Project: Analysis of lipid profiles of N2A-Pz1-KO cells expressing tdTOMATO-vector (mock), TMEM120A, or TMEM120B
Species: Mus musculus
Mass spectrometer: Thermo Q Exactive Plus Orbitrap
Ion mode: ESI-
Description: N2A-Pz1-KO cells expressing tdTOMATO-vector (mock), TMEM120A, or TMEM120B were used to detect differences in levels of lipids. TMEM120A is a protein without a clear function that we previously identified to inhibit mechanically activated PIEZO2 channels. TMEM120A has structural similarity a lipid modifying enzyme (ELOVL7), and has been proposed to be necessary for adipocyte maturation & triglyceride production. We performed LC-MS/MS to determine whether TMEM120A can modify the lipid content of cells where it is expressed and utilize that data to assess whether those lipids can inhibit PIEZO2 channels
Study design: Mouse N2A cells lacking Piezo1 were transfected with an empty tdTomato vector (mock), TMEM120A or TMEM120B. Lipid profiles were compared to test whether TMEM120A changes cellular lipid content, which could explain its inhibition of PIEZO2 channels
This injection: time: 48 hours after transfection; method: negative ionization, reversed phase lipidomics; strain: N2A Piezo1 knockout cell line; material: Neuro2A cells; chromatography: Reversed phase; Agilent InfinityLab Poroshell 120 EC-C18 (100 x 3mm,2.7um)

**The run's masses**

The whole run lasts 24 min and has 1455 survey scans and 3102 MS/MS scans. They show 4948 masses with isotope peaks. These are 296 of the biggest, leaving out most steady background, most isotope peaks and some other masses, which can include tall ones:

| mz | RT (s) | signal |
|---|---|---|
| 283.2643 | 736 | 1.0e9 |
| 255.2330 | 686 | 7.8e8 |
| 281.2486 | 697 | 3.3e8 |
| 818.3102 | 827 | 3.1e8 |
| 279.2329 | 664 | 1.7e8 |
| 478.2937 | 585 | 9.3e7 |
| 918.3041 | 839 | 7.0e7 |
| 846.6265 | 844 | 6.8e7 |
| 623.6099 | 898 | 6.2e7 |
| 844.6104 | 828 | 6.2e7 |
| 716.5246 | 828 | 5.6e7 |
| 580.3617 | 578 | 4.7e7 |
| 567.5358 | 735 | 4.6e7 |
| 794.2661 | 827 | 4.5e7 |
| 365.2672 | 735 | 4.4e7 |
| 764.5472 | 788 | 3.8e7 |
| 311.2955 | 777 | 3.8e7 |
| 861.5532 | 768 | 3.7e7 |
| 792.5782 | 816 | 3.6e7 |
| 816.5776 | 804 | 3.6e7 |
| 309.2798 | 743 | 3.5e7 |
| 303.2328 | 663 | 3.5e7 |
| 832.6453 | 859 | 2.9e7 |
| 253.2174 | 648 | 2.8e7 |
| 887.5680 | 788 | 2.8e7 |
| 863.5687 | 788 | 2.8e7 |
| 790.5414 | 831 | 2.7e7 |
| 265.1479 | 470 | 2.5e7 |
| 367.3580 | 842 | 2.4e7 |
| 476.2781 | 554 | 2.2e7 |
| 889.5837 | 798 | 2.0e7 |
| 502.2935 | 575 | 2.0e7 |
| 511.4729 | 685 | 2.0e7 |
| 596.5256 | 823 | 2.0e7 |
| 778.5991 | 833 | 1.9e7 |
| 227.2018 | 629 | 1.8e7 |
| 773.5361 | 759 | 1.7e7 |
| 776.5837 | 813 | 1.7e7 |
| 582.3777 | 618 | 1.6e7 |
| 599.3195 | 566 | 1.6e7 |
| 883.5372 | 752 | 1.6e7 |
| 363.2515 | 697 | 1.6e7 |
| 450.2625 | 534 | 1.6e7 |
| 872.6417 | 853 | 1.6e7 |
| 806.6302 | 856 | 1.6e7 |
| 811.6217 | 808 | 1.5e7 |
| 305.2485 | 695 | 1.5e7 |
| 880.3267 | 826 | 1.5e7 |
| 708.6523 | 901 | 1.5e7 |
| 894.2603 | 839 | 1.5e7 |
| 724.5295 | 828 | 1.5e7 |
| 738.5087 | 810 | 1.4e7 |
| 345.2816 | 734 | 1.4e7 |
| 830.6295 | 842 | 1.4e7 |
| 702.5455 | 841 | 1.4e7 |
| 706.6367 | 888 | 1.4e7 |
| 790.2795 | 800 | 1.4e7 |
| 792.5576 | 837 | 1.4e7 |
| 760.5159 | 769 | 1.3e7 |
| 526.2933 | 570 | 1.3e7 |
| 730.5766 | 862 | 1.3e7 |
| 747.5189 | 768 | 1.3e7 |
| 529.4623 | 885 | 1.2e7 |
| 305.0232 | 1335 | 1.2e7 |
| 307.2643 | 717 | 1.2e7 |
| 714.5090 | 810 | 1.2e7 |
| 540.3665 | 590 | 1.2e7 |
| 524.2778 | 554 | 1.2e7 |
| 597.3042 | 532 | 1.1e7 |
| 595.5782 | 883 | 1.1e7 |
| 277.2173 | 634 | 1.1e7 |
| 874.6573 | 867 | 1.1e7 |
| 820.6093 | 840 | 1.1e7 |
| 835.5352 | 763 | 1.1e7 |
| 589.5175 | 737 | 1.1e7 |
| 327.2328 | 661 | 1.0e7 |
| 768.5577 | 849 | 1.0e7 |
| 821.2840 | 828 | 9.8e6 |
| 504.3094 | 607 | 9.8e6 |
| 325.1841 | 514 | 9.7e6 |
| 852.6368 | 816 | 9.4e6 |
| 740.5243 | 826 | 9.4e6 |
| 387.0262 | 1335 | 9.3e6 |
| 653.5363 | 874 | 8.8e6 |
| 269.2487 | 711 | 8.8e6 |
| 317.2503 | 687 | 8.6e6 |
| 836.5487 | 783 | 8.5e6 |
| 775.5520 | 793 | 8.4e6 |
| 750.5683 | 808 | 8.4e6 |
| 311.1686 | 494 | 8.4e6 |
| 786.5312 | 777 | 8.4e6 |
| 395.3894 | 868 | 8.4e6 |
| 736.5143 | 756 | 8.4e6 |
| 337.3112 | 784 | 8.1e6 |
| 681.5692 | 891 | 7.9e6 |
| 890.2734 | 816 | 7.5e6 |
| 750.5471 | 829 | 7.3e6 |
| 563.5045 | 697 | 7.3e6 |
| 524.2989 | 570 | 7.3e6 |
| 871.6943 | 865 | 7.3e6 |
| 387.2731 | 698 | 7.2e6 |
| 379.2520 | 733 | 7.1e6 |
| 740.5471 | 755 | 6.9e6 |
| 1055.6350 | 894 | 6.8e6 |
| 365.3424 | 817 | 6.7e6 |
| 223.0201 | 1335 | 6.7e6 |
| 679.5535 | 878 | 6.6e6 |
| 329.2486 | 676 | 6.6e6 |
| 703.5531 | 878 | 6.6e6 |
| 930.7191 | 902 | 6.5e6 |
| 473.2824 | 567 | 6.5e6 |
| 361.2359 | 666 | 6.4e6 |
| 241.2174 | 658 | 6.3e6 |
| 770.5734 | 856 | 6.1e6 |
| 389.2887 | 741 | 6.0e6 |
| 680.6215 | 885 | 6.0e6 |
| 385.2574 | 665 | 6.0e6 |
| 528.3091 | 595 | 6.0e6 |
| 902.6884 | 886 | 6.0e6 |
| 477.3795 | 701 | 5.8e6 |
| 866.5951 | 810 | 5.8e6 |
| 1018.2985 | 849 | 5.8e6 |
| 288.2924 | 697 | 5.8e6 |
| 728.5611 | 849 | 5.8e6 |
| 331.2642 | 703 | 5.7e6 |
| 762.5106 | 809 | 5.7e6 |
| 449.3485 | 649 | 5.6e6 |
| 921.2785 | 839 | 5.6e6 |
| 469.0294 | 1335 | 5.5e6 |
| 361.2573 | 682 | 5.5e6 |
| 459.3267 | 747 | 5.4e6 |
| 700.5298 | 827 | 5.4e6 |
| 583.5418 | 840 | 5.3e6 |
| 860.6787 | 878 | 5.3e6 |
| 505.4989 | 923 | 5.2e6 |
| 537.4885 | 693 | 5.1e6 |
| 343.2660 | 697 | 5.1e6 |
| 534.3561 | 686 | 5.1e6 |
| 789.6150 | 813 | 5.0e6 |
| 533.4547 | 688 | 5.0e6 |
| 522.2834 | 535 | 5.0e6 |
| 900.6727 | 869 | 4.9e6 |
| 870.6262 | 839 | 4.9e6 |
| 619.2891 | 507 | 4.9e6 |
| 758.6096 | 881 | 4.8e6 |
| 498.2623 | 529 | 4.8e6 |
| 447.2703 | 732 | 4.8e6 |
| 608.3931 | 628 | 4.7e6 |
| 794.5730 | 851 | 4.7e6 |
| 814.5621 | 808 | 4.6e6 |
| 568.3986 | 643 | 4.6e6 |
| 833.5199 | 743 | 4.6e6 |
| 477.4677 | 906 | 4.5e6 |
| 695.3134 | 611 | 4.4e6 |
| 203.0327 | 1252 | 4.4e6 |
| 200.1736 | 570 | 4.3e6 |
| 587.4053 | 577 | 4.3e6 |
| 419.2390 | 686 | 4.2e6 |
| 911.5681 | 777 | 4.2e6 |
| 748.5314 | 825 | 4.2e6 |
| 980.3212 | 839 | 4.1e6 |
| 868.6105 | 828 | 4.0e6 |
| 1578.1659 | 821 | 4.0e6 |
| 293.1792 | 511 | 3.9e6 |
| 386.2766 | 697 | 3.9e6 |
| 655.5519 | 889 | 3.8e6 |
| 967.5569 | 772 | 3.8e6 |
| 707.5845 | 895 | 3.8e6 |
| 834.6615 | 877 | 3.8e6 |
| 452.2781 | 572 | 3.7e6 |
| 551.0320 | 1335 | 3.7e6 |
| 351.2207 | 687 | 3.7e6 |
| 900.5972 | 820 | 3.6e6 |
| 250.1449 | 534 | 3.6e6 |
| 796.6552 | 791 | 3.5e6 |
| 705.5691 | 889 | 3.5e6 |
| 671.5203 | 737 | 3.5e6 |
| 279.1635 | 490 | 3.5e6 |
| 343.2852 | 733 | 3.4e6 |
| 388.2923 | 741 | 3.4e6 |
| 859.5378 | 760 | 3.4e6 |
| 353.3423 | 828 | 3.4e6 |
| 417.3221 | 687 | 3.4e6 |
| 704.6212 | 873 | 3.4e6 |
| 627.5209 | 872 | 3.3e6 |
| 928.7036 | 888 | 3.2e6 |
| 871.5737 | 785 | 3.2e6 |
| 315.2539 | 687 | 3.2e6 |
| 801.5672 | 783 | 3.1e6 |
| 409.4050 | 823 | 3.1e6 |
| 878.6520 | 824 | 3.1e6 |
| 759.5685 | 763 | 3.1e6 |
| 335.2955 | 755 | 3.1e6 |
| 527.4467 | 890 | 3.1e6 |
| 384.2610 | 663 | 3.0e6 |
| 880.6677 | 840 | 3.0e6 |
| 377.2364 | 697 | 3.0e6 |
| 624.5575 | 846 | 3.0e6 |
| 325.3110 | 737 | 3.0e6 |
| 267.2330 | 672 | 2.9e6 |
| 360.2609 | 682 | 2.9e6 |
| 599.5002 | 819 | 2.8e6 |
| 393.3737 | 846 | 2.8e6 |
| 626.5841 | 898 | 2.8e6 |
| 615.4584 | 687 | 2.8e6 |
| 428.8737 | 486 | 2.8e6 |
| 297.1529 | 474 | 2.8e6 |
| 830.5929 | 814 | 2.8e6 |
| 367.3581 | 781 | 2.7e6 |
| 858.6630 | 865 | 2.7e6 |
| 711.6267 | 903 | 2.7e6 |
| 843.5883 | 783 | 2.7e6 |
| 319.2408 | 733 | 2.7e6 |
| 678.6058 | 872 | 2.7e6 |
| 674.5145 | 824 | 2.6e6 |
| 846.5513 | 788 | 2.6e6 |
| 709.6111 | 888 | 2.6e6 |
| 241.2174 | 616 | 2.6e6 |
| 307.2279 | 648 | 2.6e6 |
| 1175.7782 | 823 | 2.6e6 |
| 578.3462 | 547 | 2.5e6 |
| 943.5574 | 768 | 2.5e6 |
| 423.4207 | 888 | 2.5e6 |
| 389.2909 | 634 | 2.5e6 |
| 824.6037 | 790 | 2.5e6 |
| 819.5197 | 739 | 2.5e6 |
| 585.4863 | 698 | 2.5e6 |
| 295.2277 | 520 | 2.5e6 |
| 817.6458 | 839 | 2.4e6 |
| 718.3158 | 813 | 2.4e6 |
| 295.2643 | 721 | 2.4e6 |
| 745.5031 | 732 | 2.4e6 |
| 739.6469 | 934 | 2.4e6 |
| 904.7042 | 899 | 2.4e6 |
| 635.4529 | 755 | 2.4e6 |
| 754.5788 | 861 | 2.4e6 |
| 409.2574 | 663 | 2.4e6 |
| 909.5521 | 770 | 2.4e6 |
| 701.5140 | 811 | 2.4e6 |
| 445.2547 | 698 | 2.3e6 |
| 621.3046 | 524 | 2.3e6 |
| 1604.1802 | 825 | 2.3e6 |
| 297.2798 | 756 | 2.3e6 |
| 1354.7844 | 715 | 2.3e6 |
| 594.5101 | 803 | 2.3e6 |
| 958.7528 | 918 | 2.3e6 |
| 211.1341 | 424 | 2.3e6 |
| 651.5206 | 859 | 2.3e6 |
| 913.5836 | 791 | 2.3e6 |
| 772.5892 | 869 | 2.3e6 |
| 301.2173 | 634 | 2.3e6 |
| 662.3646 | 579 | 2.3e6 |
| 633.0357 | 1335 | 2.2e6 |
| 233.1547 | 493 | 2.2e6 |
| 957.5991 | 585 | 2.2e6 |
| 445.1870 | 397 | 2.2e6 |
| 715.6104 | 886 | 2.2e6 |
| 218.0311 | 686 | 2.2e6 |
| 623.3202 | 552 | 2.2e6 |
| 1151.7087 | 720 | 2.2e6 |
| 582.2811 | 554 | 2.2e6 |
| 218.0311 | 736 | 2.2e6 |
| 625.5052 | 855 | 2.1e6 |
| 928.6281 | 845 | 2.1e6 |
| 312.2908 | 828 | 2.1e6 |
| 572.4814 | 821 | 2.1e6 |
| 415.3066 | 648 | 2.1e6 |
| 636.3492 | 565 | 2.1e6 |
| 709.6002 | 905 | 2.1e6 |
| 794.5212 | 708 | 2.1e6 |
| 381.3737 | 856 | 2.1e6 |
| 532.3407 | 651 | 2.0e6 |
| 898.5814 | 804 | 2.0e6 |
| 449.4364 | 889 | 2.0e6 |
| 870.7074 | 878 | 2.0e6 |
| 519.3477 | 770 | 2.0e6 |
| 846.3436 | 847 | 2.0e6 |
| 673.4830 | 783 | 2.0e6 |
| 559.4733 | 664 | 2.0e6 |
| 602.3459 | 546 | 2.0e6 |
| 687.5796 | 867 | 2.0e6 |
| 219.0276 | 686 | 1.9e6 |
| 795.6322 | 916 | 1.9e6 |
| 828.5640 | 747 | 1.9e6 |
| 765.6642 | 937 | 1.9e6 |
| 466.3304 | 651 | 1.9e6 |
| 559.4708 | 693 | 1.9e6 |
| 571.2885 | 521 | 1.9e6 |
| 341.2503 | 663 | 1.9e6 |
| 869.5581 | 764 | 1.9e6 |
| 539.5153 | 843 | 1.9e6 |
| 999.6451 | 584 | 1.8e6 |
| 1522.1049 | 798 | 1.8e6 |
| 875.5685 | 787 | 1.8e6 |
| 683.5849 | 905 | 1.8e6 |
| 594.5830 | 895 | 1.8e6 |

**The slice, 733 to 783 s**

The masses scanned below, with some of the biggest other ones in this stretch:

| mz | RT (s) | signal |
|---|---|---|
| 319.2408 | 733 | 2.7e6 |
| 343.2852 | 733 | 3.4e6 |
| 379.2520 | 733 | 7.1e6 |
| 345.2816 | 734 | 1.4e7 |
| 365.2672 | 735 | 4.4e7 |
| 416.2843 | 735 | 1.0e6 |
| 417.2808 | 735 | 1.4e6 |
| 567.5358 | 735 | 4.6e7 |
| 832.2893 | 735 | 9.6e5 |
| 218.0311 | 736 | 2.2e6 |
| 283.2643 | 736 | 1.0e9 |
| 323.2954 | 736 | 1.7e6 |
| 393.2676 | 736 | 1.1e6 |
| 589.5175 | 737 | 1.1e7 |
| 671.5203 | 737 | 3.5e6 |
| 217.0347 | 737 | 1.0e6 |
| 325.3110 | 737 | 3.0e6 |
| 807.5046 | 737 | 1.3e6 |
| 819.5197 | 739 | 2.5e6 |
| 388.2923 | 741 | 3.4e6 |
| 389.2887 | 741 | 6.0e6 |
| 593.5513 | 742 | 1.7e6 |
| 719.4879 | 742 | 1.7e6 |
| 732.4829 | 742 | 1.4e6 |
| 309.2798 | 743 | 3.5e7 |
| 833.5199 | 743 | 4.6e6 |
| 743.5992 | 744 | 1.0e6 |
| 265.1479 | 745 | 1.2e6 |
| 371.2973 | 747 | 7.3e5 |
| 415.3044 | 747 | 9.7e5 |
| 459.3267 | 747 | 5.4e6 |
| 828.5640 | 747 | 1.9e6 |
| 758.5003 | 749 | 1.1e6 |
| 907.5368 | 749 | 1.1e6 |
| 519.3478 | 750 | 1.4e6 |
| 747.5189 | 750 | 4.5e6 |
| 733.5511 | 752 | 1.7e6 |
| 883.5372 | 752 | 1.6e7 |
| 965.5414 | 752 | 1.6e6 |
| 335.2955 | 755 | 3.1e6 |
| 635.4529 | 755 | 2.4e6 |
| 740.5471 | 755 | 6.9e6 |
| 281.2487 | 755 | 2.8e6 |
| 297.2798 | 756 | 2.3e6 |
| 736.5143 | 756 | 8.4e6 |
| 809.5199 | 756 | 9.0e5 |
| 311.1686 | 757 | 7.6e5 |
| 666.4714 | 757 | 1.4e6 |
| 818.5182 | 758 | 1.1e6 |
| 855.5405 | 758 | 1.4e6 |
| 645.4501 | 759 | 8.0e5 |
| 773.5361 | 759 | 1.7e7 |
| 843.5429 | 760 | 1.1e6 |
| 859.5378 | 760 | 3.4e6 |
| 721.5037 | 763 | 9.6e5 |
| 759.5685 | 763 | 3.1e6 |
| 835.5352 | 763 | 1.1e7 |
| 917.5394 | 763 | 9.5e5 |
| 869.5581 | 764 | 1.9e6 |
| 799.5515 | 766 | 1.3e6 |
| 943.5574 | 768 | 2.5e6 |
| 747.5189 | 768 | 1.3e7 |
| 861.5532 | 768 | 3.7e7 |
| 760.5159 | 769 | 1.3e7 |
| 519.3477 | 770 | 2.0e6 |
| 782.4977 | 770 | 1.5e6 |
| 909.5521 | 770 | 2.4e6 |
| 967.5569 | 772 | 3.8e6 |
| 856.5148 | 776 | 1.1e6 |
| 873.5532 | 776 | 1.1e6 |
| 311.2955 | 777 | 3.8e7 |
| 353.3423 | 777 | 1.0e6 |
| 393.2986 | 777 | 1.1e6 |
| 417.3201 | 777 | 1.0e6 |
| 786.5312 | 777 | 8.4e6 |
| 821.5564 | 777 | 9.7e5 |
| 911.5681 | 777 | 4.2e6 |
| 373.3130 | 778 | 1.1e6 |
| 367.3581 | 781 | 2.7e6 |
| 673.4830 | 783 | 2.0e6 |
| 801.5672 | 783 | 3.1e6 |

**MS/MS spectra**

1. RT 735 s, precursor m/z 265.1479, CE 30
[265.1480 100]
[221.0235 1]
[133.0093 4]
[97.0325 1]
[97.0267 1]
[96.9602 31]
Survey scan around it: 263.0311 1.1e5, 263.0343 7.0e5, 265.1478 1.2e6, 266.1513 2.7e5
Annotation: Candidate ion formulas, none certain: C12H25O4S- 0.24. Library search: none.

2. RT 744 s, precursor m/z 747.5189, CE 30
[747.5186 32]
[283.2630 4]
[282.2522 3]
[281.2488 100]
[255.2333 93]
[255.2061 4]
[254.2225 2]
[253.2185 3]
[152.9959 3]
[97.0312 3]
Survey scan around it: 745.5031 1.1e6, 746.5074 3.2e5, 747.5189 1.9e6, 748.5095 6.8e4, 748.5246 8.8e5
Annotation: Lipid: PG 16:0_18:1 (C40H77O10P, [M-H]-). Double-bond positions are not determined.
Annotated peaks: 747.5186 = C40H76O10P- (precursor); 281.2488 = C18H33O2-; 255.2333 = C16H31O2-

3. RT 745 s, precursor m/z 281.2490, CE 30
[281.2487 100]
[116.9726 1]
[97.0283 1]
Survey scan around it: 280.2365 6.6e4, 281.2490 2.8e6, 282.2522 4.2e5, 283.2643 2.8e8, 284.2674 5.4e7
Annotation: Composition C18H33O2-; not identified further. Possibly formed in the source.

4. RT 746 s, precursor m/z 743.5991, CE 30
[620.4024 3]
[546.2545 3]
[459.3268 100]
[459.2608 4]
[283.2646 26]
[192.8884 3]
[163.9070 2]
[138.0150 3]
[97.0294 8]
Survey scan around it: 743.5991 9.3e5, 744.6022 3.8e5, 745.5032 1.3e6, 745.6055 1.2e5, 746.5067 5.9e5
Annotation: Best ion formula, uncertain: C43H84O7P-. (p = 0.85).
Annotated peaks: 459.3268 = C25H48O5P-; 283.2646 = C18H35O2-; 97.0294 = C5H5O2-

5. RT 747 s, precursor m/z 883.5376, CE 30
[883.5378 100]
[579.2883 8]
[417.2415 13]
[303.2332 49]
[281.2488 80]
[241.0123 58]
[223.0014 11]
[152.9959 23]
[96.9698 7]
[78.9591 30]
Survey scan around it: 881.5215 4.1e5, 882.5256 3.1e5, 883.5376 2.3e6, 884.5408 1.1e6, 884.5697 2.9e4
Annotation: Level 3: PI 18:1_20:4 | C47H81O13P | [M-H]-.
Annotated peaks: 883.5378 = C47H80O13P- (precursor); 303.2332 = C20H31O2-; 281.2488 = C18H33O2-; 241.0123 = C6H10O8P-; 223.0014 = C6H8O7P-; 152.9959 = C3H6O5P-; 96.9698 = H2O4P-; 78.9591 = O3P-

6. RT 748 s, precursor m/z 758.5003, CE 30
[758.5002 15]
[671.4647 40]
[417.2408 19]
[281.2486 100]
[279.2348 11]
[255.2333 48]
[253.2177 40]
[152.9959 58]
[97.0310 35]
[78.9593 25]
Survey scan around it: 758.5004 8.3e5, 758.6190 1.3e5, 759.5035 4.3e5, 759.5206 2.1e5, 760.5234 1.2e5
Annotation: [M-H]- of PS 16:1_18:1, C40H74NO10P (rule-based lipid annotation). Double-bond positions are not determined.
Annotated peaks: 758.5002 = C40H73NO10P- (precursor); 671.4647 = C37H68O8P-; 417.2408 = C21H38O6P-; 281.2486 = C18H33O2-; 279.2348 = C18H31O2-; 255.2333 = C16H31O2-; 253.2177 = C16H29O2-; 152.9959 = C3H6O5P-; 78.9593 = O3P-

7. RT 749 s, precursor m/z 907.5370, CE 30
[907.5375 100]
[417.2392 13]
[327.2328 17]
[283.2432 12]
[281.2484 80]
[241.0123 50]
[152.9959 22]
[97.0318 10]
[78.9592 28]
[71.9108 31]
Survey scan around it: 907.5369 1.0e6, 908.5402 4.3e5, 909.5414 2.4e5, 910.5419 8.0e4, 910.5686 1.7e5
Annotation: Level 3: PI 18:1_22:6 | C49H81O13P | [M-H]-.
Annotated peaks: 907.5375 = C49H80O13P- (precursor); 417.2392 = C21H38O6P-; 283.2432 = C21H31-; 281.2484 = C18H33O2-; 241.0123 = C6H10O8P-; 152.9959 = C3H6O5P-; 78.9592 = O3P-

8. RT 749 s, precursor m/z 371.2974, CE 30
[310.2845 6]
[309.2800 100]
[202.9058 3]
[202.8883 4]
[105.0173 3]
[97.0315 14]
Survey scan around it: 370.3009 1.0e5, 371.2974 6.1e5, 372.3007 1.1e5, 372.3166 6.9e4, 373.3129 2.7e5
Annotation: Candidate ion formulas, none certain: C25H39O2- 0.38. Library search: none.

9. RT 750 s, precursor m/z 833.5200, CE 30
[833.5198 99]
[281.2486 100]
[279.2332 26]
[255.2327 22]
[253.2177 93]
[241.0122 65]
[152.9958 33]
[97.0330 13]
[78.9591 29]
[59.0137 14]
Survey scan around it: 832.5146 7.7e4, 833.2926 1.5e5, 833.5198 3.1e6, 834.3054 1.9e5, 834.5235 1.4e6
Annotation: Lipid: PI 16:1_18:1 (C43H79O13P, [M-H]-).
Annotated peaks: 833.5198 = C43H78O13P- (precursor); 281.2486 = C18H33O2-; 279.2332 = C18H31O2-; 255.2327 = C16H31O2-; 253.2177 = C16H29O2-; 241.0122 = C6H10O8P-; 152.9958 = C3H6O5P-; 78.9591 = O3P-; 59.0137 = C2H3O2-

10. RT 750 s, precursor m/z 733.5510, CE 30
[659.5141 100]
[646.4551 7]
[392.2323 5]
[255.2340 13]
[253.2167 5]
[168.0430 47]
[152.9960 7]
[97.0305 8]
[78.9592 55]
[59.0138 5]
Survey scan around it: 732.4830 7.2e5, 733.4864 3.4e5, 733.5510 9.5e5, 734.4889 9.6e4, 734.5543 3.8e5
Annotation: Lipid SM 32:1;O2 (C37H75N2O6P, [M+CH3COO]-); chains and positions are not fixed. (p = 0.94).
Annotated peaks: 659.5141 = C36H72N2O6P-; 255.2340 = C16H31O2-; 253.2167 = C16H29O2-; 168.0430 = C4H11NO4P-; 152.9960 = C3H6O5P-; 97.0305 = C5H5O2-; 78.9592 = O3P-; 59.0138 = C2H3O2-

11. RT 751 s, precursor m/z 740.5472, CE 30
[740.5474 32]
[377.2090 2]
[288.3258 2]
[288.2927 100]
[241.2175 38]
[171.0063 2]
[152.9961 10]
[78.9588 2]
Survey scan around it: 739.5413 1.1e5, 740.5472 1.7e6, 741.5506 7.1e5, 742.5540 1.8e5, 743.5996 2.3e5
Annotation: Candidate ion formulas, none certain: C38H79NO10P- 0.86. Assuming C38H79NO10P-: fragment formulas: 288.2927 C17H38NO2-, 241.2175 C15H29O2-, 152.9961 C3H6O5P-. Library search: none.

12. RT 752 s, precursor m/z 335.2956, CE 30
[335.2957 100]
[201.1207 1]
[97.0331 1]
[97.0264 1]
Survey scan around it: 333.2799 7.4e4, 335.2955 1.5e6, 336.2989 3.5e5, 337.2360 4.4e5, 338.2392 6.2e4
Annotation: Best ion formula, uncertain: C22H39O2-.

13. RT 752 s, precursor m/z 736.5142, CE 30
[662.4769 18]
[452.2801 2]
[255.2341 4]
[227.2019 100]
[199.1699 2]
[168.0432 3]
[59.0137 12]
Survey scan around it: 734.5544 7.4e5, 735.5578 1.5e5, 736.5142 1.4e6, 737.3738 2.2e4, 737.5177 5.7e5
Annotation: PC 14:0_14:0, C36H72NO8P, [M+CH3COO]-; phosphatidylcholine by its class-specific fragments. The spectrum gives chain length, not branching or attachment site.
Annotated peaks: 662.4769 = C35H69NO8P-; 227.2019 = C14H27O2-; 59.0137 = C2H3O2-

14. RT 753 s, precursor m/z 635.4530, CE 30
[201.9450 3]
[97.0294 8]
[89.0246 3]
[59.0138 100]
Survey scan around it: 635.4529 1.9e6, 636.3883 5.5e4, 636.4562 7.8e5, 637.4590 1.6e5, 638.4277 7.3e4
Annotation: Best ion formula, uncertain: C37H63O8-. A better scan would help confirm this. (p = 0.77).
Annotated peaks: 97.0294 = C5H5O2-; 59.0138 = C2H3O2-

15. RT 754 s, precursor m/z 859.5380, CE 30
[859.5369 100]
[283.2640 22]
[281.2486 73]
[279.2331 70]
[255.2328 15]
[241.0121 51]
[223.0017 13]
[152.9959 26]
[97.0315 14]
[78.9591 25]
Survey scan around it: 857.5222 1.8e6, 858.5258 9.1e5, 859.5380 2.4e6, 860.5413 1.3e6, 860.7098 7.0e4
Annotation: Lipid: PI 18:1_18:2 (C45H81O13P, [M-H]-).
Annotated peaks: 859.5369 = C45H80O13P- (precursor); 283.2640 = C18H35O2-; 281.2486 = C18H33O2-; 279.2331 = C18H31O2-; 255.2328 = C16H31O2-; 241.0121 = C6H10O8P-; 223.0017 = C6H8O7P-; 152.9959 = C3H6O5P-; 78.9591 = O3P-

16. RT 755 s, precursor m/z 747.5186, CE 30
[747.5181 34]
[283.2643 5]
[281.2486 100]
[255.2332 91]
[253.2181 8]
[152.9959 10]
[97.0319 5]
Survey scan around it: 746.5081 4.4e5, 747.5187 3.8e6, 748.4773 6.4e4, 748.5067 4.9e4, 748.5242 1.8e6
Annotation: The fragments point to phosphatidylglycerol (or its isomer BMP): PG 16:0_18:1, C40H77O10P, [M-H]-. Chain lengths come from the fragments; sn-positions and double-bond positions are open.
Annotated peaks: 747.5181 = C40H76O10P- (precursor); 283.2643 = C18H35O2-; 281.2486 = C18H33O2-; 255.2332 = C16H31O2-; 253.2181 = C16H29O2-; 152.9959 = C3H6O5P-

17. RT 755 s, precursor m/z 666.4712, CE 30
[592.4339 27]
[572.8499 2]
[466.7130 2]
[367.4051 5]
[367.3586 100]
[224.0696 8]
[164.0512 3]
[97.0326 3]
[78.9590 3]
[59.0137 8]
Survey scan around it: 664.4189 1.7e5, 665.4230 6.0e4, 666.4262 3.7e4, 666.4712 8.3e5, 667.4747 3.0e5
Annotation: Tentatively the lipid LPC 24:0 (C32H66NO7P, [M+CH3COO]-). (p = 0.61).
Annotated peaks: 592.4339 = C31H63NO7P-; 367.3586 = C24H47O2-; 224.0696 = C7H15NO5P-; 59.0137 = C2H3O2-

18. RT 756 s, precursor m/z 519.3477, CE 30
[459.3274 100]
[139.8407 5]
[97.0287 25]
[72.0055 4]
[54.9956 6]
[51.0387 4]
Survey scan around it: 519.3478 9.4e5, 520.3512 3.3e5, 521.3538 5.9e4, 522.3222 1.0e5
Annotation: Neutral losses: C2H4O2 to 459.3274. Candidate ion formulas, none certain: C34H47O4- 0.53. If right, neutral C34H48O4, [M-H]-. Assuming C34H47O4-: peaks explained: 459.3274 C32H43O2-, 97.0287 C5H5O2-. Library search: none.

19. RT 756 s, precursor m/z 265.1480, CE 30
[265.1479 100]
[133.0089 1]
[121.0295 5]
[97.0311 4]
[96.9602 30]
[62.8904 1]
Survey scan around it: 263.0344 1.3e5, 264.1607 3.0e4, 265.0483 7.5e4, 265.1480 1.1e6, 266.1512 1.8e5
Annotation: [M-H]- of C12H26O4S; probably Dodecyl sulfate, CCCCCCCCCCCCOS(=O)(=O)O or a near isomer. (p = 0.74). Class: Organic sulfuric acids and derivatives.
Annotated peaks: 265.1479 = C12H25O4S- (precursor); 96.9602 = HO4S-

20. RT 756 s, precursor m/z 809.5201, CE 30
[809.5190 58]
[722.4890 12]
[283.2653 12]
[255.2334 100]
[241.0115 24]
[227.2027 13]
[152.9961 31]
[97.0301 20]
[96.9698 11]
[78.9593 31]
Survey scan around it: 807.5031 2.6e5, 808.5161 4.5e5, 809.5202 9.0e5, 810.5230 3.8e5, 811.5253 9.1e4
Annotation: Lipid: PI 16:0_16:0 (C41H79O13P, [M-H]-). The spectrum gives chain length, not branching or attachment site.
Annotated peaks: 809.5190 = C41H78O13P- (precursor); 283.2653 = C18H35O2-; 255.2334 = C16H31O2-; 241.0115 = C6H10O8P-; 227.2027 = C14H27O2-; 152.9961 = C3H6O5P-; 97.0301 = C5H5O2-; 96.9698 = H2O4P-; 78.9593 = O3P-

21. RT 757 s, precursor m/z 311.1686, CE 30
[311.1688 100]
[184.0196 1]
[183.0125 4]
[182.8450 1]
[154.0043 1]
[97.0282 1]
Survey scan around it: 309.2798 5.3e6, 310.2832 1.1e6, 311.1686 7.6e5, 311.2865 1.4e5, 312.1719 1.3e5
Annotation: Best ion formula, uncertain: C17H27O3S-. (p = 0.64).
Annotated peaks: 311.1688 = C17H27O3S- (precursor); 184.0196 = C8H8O3S-•; 183.0125 = C8H7O3S-
Candidates for C17H28O3S [M-H]-, with the chance of each: 4-undecan-3-ylbenzenesulfonic acid, CCCCCCCCC(CC)c1ccc(S(=O)(=O)O)cc1 (0.23); 4-undecylbenzenesulfonic acid, CCCCCCCCCCCc1ccc(S(=O)(=O)O)cc1 (0.08); C11-LAS, CCCCCCC(CCCC)c1ccc(S(=O)(=O)O)cc1 (0.03); something else (0.66)

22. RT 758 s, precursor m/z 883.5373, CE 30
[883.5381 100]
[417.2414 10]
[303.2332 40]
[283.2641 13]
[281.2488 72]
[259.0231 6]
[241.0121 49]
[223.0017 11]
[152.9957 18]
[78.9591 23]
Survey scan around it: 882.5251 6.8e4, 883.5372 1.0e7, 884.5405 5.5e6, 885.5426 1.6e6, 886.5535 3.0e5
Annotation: PI 18:1_20:4, C47H81O13P, [M-H]-; phosphatidylinositol by its class-specific fragments.
Annotated peaks: 883.5381 = C47H80O13P- (precursor); 303.2332 = C20H31O2-; 283.2641 = C18H35O2-; 281.2488 = C18H33O2-; 241.0121 = C6H10O8P-; 223.0017 = C6H8O7P-; 152.9957 = C3H6O5P-; 78.9591 = O3P-

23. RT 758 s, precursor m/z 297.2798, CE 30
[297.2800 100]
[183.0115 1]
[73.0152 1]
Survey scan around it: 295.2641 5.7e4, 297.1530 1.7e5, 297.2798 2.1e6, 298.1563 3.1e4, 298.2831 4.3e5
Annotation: Best ion formula, uncertain: C19H37O2-. A better scan would help confirm this.

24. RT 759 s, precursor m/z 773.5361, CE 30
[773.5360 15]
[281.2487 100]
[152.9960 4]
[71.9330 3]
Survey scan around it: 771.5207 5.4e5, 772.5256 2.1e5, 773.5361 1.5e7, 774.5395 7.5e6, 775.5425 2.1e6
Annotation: Ion C42H78O10P-, likely [M-H]- of C42H79O10P; structure open. (p = 0.83). Class: Glycerophospholipids.
Annotated peaks: 773.5360 = C42H78O10P- (precursor); 281.2487 = C18H33O2-; 152.9960 = C3H6O5P-

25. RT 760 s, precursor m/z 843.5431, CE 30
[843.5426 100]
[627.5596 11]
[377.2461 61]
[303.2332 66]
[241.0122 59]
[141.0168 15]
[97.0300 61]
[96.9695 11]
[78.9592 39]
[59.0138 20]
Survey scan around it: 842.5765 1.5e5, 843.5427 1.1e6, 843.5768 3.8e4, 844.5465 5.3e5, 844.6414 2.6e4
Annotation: Composition C45H80O12P-; not identified further. (p = 1.00). Class: Glycerophospholipids.
Annotated peaks: 843.5426 = C45H80O12P- (precursor); 303.2332 = C20H31O2-; 241.0122 = C6H10O8P-; 97.0300 = C5H5O2-; 96.9695 = H2O4P-; 78.9592 = O3P-; 59.0138 = C2H3O2-

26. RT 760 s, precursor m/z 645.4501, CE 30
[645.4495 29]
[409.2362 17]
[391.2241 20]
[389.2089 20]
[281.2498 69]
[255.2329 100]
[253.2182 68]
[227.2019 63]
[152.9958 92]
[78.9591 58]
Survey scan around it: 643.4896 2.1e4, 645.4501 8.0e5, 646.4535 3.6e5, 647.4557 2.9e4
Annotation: Fragments are those of a phosphatidic acid. Mass fits PA 32:1, C35H67O8P, as [M-H]-.
Annotated peaks: 645.4495 = C35H66O8P- (precursor); 409.2362 = C19H38O7P-; 391.2241 = C19H36O6P-; 389.2089 = C19H34O6P-; 281.2498 = C18H33O2-; 255.2329 = C16H31O2-; 253.2182 = C16H29O2-; 227.2019 = C14H27O2-; 152.9958 = C3H6O5P-; 78.9591 = O3P-

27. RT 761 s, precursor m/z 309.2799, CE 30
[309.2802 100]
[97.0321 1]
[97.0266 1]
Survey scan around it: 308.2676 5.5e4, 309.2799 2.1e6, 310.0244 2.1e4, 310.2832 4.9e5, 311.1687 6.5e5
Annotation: Composition C20H37O2-; not identified further. Possibly formed in the source.

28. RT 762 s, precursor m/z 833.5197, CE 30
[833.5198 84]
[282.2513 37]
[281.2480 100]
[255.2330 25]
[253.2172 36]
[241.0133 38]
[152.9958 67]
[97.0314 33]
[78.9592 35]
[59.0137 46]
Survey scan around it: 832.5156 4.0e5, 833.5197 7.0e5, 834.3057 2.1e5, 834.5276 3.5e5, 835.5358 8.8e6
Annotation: Level 3: PI 34:2 | C43H79O13P | [M-H]-. Sum composition; the individual chains are not resolved.
Annotated peaks: 833.5198 = C43H78O13P- (precursor); 281.2480 = C18H33O2-; 255.2330 = C16H31O2-; 253.2172 = C16H29O2-; 152.9958 = C3H6O5P-; 78.9592 = O3P-; 59.0137 = C2H3O2-

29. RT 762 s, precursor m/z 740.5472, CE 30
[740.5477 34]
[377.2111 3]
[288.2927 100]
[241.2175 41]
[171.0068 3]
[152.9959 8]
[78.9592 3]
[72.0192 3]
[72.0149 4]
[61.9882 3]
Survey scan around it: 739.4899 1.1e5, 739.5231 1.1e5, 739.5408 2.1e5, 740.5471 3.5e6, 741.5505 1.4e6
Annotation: Candidate ion formulas, none certain: C38H79NO10P- 0.86. If right, neutral C36H76NO8P, [M+CH3COO]-. Assuming C38H79NO10P-: fragments: 288.2927 C17H38NO2-, 241.2175 C15H29O2-, 152.9959 C3H6O5P-. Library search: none.

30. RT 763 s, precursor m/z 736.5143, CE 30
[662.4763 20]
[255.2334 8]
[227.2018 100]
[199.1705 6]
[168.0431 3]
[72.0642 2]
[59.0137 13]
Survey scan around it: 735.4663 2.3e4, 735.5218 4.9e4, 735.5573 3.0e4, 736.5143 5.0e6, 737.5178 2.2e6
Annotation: The fragments point to phosphatidylcholine: PC 14:0_14:0, C36H72NO8P, [M+CH3COO]-. Branching and the place of the chain on the backbone are not determined.
Annotated peaks: 662.4763 = C35H69NO8P-; 255.2334 = C16H31O2-; 227.2018 = C14H27O2-; 199.1705 = C12H23O2-; 59.0137 = C2H3O2-

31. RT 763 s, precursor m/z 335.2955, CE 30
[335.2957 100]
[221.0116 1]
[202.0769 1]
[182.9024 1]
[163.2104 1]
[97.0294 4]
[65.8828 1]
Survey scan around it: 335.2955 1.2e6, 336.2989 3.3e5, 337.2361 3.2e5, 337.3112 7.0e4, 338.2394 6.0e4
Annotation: Candidate ion formulas, none certain: C22H39O2- 0.15. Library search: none.

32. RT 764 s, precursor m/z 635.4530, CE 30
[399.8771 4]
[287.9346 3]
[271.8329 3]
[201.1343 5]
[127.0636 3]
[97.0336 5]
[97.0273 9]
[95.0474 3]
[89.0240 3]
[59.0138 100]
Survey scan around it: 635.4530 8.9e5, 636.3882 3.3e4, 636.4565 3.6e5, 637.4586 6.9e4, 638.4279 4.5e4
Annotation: Best ion formula, uncertain: C37H63O8-. (p = 0.78).
Annotated peaks: 59.0138 = C2H3O2-

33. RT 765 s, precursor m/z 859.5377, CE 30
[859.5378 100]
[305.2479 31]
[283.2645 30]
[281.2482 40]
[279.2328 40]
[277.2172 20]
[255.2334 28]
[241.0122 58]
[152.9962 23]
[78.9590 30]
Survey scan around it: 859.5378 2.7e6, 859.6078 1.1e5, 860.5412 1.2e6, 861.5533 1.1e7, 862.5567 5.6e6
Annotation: Level 3: PI 36:3 | C45H81O13P | [M-H]-.
Annotated peaks: 859.5378 = C45H80O13P- (precursor); 305.2479 = C20H33O2-; 283.2645 = C18H35O2-; 281.2482 = C18H33O2-; 279.2328 = C18H31O2-; 277.2172 = C18H29O2-; 255.2334 = C16H31O2-; 241.0122 = C6H10O8P-; 152.9962 = C3H6O5P-; 78.9590 = O3P-

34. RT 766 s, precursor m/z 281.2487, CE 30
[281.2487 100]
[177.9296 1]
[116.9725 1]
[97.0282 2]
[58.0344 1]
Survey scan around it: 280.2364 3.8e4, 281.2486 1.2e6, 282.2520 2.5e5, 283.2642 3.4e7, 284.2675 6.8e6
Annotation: Best ion formula, uncertain: C18H33O2-. Possibly formed in the source.

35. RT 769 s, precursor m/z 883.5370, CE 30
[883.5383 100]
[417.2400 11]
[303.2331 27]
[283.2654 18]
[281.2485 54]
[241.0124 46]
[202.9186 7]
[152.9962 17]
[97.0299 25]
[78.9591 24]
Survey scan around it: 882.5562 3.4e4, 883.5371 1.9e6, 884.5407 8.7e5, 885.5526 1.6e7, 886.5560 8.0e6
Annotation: Lipid: PI 18:1_20:4 (C47H81O13P, [M-H]-). Chain lengths come from the fragments; sn-positions and double-bond positions are open.
Annotated peaks: 883.5383 = C47H80O13P- (precursor); 417.2400 = C21H38O6P-; 303.2331 = C20H31O2-; 283.2654 = C18H35O2-; 281.2485 = C18H33O2-; 241.0124 = C6H10O8P-; 152.9962 = C3H6O5P-; 97.0299 = C5H5O2-; 78.9591 = O3P-

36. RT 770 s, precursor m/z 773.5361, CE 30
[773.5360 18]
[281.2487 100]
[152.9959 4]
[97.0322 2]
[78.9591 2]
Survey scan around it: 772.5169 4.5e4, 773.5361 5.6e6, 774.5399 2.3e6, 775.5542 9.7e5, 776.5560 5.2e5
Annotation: phosphatidylglycerol (or its isomer BMP); PG 18:1_18:1; C42H79O10P; [M-H]-. Chain lengths come from the fragments; sn-positions and double-bond positions are open.
Annotated peaks: 773.5360 = C42H78O10P- (precursor); 281.2487 = C18H33O2-; 152.9959 = C3H6O5P-

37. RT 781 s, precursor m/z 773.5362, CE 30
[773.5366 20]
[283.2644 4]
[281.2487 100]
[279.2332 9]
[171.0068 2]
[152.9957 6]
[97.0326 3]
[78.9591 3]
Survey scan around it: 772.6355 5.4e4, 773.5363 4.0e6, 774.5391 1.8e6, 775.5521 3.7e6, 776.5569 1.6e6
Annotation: PG 18:1_18:1, C42H79O10P, [M-H]-; phosphatidylglycerol (or its isomer BMP) by its class-specific fragments. Chain lengths come from the fragments; sn-positions and double-bond positions are open.
Annotated peaks: 773.5366 = C42H78O10P- (precursor); 281.2487 = C18H33O2-; 279.2332 = C18H31O2-; 152.9957 = C3H6O5P-

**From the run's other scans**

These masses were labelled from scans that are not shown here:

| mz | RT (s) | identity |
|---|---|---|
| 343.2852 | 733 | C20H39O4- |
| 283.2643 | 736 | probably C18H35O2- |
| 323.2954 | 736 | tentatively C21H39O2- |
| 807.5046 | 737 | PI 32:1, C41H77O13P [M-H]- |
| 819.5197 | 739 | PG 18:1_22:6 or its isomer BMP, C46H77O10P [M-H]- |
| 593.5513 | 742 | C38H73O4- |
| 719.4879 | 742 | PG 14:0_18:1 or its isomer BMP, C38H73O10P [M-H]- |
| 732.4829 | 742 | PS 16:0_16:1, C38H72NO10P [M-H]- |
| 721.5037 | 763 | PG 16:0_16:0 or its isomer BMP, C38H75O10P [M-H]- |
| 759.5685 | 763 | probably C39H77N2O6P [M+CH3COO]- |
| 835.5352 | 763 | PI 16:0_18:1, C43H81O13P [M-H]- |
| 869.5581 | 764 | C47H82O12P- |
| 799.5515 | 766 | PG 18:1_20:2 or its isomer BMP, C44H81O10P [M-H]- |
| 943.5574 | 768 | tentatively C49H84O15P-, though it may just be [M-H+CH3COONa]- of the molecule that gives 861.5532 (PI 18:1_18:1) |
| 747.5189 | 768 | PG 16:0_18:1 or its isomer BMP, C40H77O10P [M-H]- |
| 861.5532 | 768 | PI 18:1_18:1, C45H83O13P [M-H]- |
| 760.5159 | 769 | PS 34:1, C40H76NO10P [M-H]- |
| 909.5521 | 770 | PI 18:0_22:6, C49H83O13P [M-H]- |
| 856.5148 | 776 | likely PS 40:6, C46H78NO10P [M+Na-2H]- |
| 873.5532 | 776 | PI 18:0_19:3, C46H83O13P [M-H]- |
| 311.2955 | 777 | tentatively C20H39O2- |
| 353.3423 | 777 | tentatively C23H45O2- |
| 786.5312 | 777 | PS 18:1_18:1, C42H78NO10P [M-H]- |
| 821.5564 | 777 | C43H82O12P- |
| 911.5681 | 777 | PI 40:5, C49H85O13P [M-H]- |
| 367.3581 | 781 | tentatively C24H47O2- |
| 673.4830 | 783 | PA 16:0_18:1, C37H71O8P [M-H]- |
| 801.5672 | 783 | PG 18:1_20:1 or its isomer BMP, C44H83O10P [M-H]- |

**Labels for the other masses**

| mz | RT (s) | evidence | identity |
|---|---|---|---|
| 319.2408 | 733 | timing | probably [M+Cl]- of the molecule that gives 283.2643 (C18H36O2) |
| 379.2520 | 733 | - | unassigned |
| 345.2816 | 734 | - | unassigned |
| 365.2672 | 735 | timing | probably [M-H+CH3COONa]- of the molecule that gives 283.2643 (C18H36O2) |
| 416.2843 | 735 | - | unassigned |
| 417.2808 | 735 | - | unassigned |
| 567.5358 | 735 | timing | probably [2M-H]- of the molecule that gives 283.2643 (C18H36O2) |
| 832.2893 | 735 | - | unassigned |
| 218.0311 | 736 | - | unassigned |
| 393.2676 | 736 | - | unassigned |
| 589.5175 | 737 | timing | probably [2M+Na-2H]- of the molecule that gives 283.2643 (C18H36O2) |
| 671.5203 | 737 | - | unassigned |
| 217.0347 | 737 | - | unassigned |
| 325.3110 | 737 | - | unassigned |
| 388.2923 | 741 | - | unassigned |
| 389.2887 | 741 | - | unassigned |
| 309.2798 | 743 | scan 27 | probably C20H37O2- |
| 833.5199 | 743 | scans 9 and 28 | PI 16:1_18:1, C43H79O13P [M-H]- |
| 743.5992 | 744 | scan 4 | tentatively C43H84O7P- |
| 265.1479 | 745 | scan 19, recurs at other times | likely Dodecyl sulfate or an isomer, C12H26O4S [M-H]-, usually a lab contaminant (perhaps background, or a peak's tail) |
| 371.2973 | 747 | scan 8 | unassigned |
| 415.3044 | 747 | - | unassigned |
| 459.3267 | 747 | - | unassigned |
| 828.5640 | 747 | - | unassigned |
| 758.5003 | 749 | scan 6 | PS 16:1_18:1, C40H74NO10P [M-H]- |
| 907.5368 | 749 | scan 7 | PI 18:1_22:6, C49H81O13P [M-H]- |
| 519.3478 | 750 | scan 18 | unassigned |
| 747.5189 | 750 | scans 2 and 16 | PG 16:0_18:1 or its isomer BMP, C40H77O10P [M-H]- |
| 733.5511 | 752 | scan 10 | SM 32:1;O2, C37H75N2O6P [M+CH3COO]- |
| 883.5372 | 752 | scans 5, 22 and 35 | PI 18:1_20:4, C47H81O13P [M-H]- |
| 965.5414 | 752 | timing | probably [M-H+CH3COONa]- of the molecule that gives 883.5372 (PI 18:1_20:4) |
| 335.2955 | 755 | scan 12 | tentatively C22H39O2- |
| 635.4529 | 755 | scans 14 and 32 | tentatively C37H63O8- |
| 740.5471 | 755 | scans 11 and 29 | unassigned |
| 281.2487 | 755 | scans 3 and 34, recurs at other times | probably C18H33O2- (perhaps background, or a peak's tail) |
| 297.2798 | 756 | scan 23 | tentatively C19H37O2- |
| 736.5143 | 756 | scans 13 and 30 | PC 14:0_14:0, C36H72NO8P [M+CH3COO]- |
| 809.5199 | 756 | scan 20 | PI 16:0_16:0, C41H79O13P [M-H]- |
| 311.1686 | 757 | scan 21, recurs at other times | tentatively C17H27O3S- (perhaps background, or a peak's tail) |
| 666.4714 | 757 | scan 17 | tentatively LPC 24:0, C32H66NO7P [M+CH3COO]- |
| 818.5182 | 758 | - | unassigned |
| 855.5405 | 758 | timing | probably [M-H+CH3COONa]- of the molecule that gives 773.5361 (PG 18:1_18:1 or its isomer BMP) |
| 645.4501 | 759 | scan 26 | PA 32:1, C35H67O8P [M-H]- |
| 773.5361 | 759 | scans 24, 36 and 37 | PG 18:1_18:1 or its isomer BMP, C42H79O10P [M-H]- |
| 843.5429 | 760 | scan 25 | C45H80O12P- |
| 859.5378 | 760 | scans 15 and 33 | PI 18:1_18:2, C45H81O13P [M-H]- |
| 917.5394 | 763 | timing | probably [M-H+CH3COONa]- of the molecule that gives 835.5352 (PI 16:0_18:1) |
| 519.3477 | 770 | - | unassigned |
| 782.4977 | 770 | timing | probably [M+Na-2H]- of the molecule that gives 760.5159 (PS 34:1) |
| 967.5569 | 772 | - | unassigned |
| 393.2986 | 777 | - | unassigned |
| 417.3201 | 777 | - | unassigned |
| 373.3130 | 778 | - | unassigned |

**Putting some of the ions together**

- At 736 s, 5 masses probably come from one molecule, C18H36O2: 283.2643 [M-H]-, 319.2408 [M+Cl]-, 365.2672 [M-H+CH3COONa]-, 567.5358 [2M-H]- and 589.5175 [2M+Na-2H]-.
- At 752 s, 2 masses probably come from one molecule, PI 18:1_20:4 (C47H81O13P): 883.5372 [M-H]- and 965.5414 [M-H+CH3COONa]-.
- At 759 s, 2 masses probably come from one molecule, PG 18:1_18:1 or its isomer BMP (C42H79O10P): 773.5361 [M-H]- and 855.5405 [M-H+CH3COONa]-.
- At 763 s, 2 masses probably come from one molecule, PI 16:0_18:1 (C43H81O13P): 835.5352 [M-H]- and 917.5394 [M-H+CH3COONa]-.
- At 769 s, 2 masses probably come from one molecule, PS 34:1 (C40H76NO10P): 760.5159 [M-H]- and 782.4977 [M+Na-2H]-.